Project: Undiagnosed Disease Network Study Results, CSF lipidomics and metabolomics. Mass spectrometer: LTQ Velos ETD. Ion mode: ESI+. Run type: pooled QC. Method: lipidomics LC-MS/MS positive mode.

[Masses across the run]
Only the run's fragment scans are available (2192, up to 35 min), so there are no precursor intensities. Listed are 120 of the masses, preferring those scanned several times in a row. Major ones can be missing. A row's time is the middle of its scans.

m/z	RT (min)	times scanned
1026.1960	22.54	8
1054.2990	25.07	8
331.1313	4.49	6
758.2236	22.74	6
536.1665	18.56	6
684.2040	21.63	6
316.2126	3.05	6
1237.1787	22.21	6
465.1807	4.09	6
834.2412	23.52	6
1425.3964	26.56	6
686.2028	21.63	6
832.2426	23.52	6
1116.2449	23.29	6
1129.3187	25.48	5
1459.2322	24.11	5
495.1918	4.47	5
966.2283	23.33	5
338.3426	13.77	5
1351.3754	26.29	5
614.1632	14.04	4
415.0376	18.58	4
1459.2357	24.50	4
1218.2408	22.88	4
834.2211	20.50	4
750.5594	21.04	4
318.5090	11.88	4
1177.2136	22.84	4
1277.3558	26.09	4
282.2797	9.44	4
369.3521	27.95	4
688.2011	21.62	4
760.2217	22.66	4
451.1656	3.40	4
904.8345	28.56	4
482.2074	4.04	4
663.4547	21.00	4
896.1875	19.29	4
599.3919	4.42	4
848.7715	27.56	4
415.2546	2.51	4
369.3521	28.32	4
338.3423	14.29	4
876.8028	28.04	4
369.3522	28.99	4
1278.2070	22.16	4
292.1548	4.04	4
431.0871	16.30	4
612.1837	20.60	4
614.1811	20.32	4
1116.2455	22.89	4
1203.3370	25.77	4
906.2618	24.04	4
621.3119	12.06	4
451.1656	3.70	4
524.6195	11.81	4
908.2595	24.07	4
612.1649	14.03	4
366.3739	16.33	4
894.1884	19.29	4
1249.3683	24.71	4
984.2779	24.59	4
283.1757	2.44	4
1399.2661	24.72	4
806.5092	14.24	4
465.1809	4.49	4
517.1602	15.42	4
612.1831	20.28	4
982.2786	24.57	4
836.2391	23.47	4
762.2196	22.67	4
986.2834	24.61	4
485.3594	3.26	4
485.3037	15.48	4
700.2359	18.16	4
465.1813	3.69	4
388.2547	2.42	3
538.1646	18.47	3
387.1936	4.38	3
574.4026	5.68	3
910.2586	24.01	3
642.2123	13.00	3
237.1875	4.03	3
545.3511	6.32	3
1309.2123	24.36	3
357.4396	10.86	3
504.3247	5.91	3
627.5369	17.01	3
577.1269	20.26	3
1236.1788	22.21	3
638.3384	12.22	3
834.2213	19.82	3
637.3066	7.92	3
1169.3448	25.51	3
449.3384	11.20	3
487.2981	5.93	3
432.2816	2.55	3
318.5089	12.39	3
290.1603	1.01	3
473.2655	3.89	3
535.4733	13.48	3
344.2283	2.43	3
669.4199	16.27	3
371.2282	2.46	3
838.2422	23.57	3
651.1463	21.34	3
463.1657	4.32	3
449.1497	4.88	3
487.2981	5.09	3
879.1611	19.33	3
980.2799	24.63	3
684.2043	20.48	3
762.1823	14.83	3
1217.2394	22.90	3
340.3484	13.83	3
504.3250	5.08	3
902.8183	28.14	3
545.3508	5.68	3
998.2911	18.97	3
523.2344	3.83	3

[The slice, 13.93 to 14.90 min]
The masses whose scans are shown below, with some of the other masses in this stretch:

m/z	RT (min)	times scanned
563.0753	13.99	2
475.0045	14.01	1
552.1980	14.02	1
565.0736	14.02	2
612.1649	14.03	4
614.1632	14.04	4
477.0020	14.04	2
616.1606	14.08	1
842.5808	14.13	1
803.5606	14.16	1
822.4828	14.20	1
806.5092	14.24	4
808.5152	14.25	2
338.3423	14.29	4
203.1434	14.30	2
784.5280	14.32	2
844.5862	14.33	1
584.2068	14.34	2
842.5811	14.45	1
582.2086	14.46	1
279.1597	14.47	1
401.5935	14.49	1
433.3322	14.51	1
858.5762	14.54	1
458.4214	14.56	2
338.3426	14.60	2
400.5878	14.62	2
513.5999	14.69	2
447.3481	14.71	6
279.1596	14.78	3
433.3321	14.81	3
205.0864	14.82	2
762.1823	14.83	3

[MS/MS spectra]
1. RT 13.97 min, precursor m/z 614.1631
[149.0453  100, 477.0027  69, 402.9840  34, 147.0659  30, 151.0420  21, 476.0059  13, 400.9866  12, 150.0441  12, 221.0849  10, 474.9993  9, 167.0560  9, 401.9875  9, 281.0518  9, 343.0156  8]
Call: Reads as siloxane background ion. Estimated probability 0.95.

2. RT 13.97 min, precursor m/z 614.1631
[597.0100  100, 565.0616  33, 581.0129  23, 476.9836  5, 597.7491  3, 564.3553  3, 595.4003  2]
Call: Reads as siloxane background ion. A better scan would help confirm this. Estimated probability 0.93.

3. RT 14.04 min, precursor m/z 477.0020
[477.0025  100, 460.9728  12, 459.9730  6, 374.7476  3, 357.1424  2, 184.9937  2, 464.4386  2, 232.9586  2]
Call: Reads as inorganic or metal-containing ion. Estimated probability 0.65.

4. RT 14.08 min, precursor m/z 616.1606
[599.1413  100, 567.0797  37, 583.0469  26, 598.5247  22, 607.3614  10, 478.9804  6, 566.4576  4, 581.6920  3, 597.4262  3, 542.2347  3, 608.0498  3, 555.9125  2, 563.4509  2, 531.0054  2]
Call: Reads as siloxane background ion. A better scan would help confirm this. Estimated probability 0.93.

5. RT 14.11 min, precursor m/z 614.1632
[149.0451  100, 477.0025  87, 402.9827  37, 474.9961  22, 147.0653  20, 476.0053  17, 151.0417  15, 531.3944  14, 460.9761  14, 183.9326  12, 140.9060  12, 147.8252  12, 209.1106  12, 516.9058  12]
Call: Reads as siloxane background ion. Estimated probability 0.95.

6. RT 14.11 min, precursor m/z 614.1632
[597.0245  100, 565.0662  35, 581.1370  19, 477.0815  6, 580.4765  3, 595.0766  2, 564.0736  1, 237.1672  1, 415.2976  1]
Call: Reads as siloxane background ion. A better scan would help confirm this. Estimated probability 0.93.

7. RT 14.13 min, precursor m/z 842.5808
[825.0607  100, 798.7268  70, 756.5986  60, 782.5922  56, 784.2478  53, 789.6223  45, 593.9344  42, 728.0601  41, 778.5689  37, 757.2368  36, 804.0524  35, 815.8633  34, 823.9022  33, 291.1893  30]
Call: Best ion formula, uncertain: C50H76N5O6+. Another ion of the same compound would help confirm this.

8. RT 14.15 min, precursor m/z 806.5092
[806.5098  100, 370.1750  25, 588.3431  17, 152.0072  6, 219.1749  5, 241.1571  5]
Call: Tentatively CC(C)Cc1cc(Cn2c(=O)n(Cc3cc(CC(C)C)c(O)c(C(C)(C)C)c3)c(=O)n(Cc3cc(CC(C)C)c(O)c(C(C)(C)C)c3)c2=O)cc(C(C)(C)C)c1O or a related isomer (C48H69N3O6, [M+Na]+). Estimated probability 0.51. Likely class: Benzene and substituted derivatives.
Fragment ions:
  152.0072 C3H3N3NaO3+
  219.1749 C15H23O+
  241.1571 C15H22NaO+
  370.1750 C18H25N3NaO4+
  806.5098 C48H69N3NaO6+ precursor

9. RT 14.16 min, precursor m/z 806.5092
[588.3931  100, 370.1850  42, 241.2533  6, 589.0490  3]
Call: Likely formula C48H69N3O6 ([M+Na]+, ion C48H69N3NaO6+). Estimated probability 0.75. Likely class: Benzene and substituted derivatives. A better scan would help confirm this.
Fragment ions:
  241.2533 C16H33O+
  588.3931 C38H51N3NaO+

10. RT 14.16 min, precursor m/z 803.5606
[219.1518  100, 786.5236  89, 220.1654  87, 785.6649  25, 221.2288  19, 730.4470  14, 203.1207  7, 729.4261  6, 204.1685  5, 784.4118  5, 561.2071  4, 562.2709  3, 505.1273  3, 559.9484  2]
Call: Best ion formula, uncertain: C48H73N4O6+. What was isolated is the M+2 isotope of that ion.

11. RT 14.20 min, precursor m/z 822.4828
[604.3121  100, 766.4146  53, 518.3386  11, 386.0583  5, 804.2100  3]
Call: Elutes with scan 8, and together they fit one molecule, C48H69N3O6, as [M+Na]+ there and [M+K]+ here. That would make the ion C48H69KN3O6+.

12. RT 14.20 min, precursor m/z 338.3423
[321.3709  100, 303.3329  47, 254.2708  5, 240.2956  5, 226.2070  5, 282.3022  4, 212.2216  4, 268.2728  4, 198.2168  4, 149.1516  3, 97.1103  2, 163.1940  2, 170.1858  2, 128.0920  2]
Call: Best ion formula, uncertain: C22H44NO+. A better scan would help confirm this. Some main peaks are unassigned, so the spectrum may be mixed.

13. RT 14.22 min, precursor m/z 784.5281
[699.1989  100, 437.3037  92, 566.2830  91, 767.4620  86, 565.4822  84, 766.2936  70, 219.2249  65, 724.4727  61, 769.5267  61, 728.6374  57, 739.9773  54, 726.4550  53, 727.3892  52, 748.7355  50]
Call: Elutes with scan 8, and the two masses fit one molecule, C48H69N3O6, as [M+Na]+ there and [M+H]+ here. So this ion is probably C48H70N3O6+.

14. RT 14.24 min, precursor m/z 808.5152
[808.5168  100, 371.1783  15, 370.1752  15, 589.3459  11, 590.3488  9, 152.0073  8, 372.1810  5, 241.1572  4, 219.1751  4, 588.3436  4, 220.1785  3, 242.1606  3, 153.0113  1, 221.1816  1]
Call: Best ion formula, uncertain: C48H69N3NaO6+. What was isolated is the M+2 isotope of that ion. Estimated probability 0.63.

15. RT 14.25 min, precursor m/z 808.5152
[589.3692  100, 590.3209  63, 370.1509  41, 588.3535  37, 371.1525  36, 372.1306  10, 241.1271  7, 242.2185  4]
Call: Best ion formula, uncertain: C48H69N3NaO6+. What was isolated is the M+2 isotope of that ion. Estimated probability 0.67.

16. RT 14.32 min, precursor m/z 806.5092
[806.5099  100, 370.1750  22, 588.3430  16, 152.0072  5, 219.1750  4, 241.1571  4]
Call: Tentatively CC(C)Cc1cc(Cn2c(=O)n(Cc3cc(CC(C)C)c(O)c(C(C)(C)C)c3)c(=O)n(Cc3cc(CC(C)C)c(O)c(C(C)(C)C)c3)c2=O)cc(C(C)(C)C)c1O or a related isomer (C48H69N3O6, [M+Na]+). Estimated probability 0.51. Likely class: Benzene and substituted derivatives.
Fragment ions:
  152.0072 C3H3N3NaO3+
  219.1750 C15H23O+
  241.1571 C15H22NaO+
  370.1750 C18H25N3NaO4+
  806.5099 C48H69N3NaO6+ precursor

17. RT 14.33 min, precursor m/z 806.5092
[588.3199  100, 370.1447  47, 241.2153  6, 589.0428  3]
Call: Likely formula C48H69N3O6 ([M+Na]+, ion C48H69N3NaO6+). Estimated probability 0.75. Likely class: Benzene and substituted derivatives. A better scan would help confirm this.
Fragment ions:
  370.1447 C24H20NO3+
  588.3199 C36H43N3NaO3+

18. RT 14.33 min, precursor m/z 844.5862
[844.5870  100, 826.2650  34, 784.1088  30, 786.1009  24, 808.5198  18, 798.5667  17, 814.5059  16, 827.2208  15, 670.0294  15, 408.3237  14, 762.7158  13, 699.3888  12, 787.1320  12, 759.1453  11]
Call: Best ion formula, uncertain: C49H83NO8P+. Some main peaks are unassigned, so the spectrum may be mixed.

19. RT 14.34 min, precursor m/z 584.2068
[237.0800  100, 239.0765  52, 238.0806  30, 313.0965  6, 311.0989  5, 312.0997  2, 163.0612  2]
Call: Formula candidates: C29H34N3O8S+ 0.24. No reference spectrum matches.

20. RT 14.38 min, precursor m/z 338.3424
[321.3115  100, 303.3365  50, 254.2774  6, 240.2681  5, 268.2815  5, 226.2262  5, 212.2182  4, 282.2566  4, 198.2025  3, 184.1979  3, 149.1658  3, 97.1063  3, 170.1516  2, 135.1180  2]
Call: Composition C22H44NO+; not identified further. A better scan would help confirm this.

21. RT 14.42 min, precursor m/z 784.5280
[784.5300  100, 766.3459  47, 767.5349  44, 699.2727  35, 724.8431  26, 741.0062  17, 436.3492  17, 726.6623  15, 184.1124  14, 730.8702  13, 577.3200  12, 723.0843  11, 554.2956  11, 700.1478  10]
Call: This mass peaks at the same time as that of scan 8, and the two masses fit one molecule, C48H69N3O6, as [M+Na]+ there and [M+H]+ here. That would make the ion C48H70N3O6+.

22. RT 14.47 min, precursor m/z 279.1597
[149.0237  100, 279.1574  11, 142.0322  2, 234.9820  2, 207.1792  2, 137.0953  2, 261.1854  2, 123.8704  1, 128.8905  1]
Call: Tentatively Dibutyl phthalate, CCCCOC(=O)c1ccccc1C(=O)OCCCC or a related isomer (C16H22O4, [M+H]+). Estimated probability 0.51. Likely class: Benzene and substituted derivatives.
Fragment ions:
  149.0237 C8H5O3+
  279.1574 C16H23O4+ precursor

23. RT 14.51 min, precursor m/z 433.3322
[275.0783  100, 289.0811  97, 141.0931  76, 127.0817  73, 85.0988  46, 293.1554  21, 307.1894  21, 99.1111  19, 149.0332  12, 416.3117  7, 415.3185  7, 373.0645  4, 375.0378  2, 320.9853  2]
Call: Best ion formula, uncertain: C27H45O4+. A better scan would help confirm this. Some main peaks are unassigned, so the spectrum may be mixed.

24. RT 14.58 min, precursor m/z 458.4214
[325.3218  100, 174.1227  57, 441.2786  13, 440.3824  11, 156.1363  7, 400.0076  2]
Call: Composition C27H56NO4+; not identified further. A better scan would help confirm this.

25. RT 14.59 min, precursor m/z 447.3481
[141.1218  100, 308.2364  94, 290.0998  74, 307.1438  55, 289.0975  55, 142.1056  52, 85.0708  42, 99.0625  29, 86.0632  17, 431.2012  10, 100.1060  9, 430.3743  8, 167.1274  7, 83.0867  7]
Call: Best ion formula, uncertain: C28H47O4+. A better scan would help confirm this. Some main peaks are unassigned, so the spectrum may be mixed.

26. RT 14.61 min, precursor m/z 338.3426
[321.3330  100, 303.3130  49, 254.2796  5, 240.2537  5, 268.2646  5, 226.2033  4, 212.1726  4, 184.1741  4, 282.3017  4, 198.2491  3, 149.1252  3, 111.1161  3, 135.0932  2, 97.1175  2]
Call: Composition C22H44NO+; not identified further. A better scan would help confirm this. Some main peaks are unassigned, so the spectrum may be mixed.

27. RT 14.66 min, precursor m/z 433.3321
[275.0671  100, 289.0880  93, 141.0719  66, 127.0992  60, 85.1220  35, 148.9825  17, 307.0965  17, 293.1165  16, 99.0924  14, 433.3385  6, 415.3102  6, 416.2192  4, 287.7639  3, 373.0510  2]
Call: Best ion formula, uncertain: C27H45O4+. A better scan would help confirm this. Some main peaks are unassigned, so the spectrum may be mixed.

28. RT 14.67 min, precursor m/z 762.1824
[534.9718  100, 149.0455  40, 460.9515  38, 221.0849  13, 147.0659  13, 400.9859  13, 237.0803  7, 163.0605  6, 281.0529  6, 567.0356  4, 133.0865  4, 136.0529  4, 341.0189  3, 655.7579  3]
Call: Reads as siloxane background ion. A better scan would help confirm this. Estimated probability 0.93.

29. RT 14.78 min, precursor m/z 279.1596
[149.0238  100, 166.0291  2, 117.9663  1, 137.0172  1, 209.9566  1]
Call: Likely formula C16H22O4 ([M+H]+, ion C16H23O4+). Estimated probability 0.77. Likely class: Benzene and substituted derivatives.
Candidates for C16H22O4 [M+H]+, with the chance of each:
  Dibutyl phthalate, CCCCOC(=O)c1ccccc1C(=O)OCCCC (0.27)
  Octyl hydrogen phthalate, CCCCCCCCOC(=O)c1ccccc1C(=O)O (0.07)
  Diisobutyl phthalate, CC(C)COC(=O)c1ccccc1C(=O)OCC(C)C (0.07)
  other (0.59)
Fragment ions:
  149.0238 C8H5O3+

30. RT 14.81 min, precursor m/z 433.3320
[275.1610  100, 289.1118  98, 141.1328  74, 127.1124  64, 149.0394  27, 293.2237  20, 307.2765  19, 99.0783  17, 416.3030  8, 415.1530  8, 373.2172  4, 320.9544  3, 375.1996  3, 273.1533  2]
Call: Best ion formula, uncertain: C27H45O4+. A better scan would help confirm this. Some main peaks are unassigned, so the spectrum may be mixed.

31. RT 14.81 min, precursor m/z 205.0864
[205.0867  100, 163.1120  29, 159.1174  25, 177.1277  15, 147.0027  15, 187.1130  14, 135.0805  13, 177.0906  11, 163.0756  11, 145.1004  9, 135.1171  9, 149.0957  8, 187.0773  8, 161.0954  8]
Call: Best ion formula, uncertain: C12H13O3+. A better scan would help confirm this.

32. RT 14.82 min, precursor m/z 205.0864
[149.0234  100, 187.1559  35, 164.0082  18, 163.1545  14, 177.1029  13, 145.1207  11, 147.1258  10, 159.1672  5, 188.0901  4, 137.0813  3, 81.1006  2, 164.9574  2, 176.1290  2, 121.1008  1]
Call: Best ion formula, uncertain: C12H13O3+.

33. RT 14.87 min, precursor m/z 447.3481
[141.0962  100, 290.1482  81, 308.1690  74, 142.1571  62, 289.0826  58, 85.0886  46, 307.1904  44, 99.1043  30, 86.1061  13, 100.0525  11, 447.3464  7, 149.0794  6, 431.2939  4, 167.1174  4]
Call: Best ion formula, uncertain: C28H47O4+. A better scan would help confirm this. Some main peaks are unassigned, so the spectrum may be mixed.

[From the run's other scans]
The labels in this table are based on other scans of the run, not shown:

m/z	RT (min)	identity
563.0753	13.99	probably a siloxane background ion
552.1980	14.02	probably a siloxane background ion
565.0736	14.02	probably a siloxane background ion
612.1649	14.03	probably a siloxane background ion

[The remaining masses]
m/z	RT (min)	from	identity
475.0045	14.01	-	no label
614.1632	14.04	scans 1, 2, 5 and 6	probably a siloxane background ion
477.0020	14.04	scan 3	probably an inorganic or metal-containing ion
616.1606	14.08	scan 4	probably a siloxane background ion
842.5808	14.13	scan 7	tentatively C50H76N5O6+
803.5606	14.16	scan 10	perhaps an isotope peak of C48H73N4O6+
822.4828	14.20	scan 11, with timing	probably [M+K]+ of the molecule that gives 806.5092 (C48H69N3O6), usually a lab contaminant
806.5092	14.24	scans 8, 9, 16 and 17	tentatively CC(C)Cc1cc(Cn2c(=O)n(Cc3cc(CC(C)C)c(O)c(C(C)(C)C)c3)c(=O)n(Cc3cc(CC(C)C)c(O)c(C(C)(C)C)c3)c2=O)cc(C(C)(C)C)c1O or an isomer, C48H69N3O6 [M+Na]+, usually a lab contaminant
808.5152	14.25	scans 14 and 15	perhaps an isotope peak of C48H69N3NaO6+
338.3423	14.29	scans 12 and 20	tentatively C22H44NO+ (the spectrum may be mixed)
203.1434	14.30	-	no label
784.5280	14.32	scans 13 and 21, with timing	probably [M+H]+ of the molecule that gives 806.5092 (C48H69N3O6), usually a lab contaminant
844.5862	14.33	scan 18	tentatively C49H83NO8P+ (the spectrum may be mixed)
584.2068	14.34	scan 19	no label
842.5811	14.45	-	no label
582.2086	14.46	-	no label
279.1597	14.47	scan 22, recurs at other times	tentatively Dibutyl phthalate or an isomer, C16H22O4 [M+H]+, usually a lab contaminant (perhaps background, or a peak's tail)
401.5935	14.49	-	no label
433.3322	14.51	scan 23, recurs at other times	tentatively C27H45O4+ (the spectrum may be mixed) (perhaps background, or a peak's tail)
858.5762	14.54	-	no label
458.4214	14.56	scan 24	probably C27H56NO4+
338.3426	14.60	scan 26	probably C22H44NO+ (the spectrum may be mixed)
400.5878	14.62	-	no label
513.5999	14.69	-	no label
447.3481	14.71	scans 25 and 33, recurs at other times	tentatively C28H47O4+ (the spectrum may be mixed) (perhaps background, or a peak's tail)
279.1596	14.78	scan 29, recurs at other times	probably C16H22O4 [M+H]+ (perhaps background, or a peak's tail)
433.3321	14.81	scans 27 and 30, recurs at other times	tentatively C27H45O4+ (the spectrum may be mixed) (perhaps background, or a peak's tail)
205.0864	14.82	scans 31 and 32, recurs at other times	tentatively C12H13O3+ (perhaps background, or a peak's tail)
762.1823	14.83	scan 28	probably a siloxane background ion

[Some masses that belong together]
- At 14.24 min, 3 masses probably come from one molecule, tentatively CC(C)Cc1cc(Cn2c(=O)n(Cc3cc(CC(C)C)c(O)c(C(C)(C)C)c3)c(=O)n(Cc3cc(CC(C)C)c(O)c(C(C)(C)C)c3)c2=O)cc(C(C)(C)C)c1O or an isomer (C48H69N3O6), usually a lab contaminant: 806.5092 [M+Na]+, 784.5280 [M+H]+ and 822.4828 [M+K]+.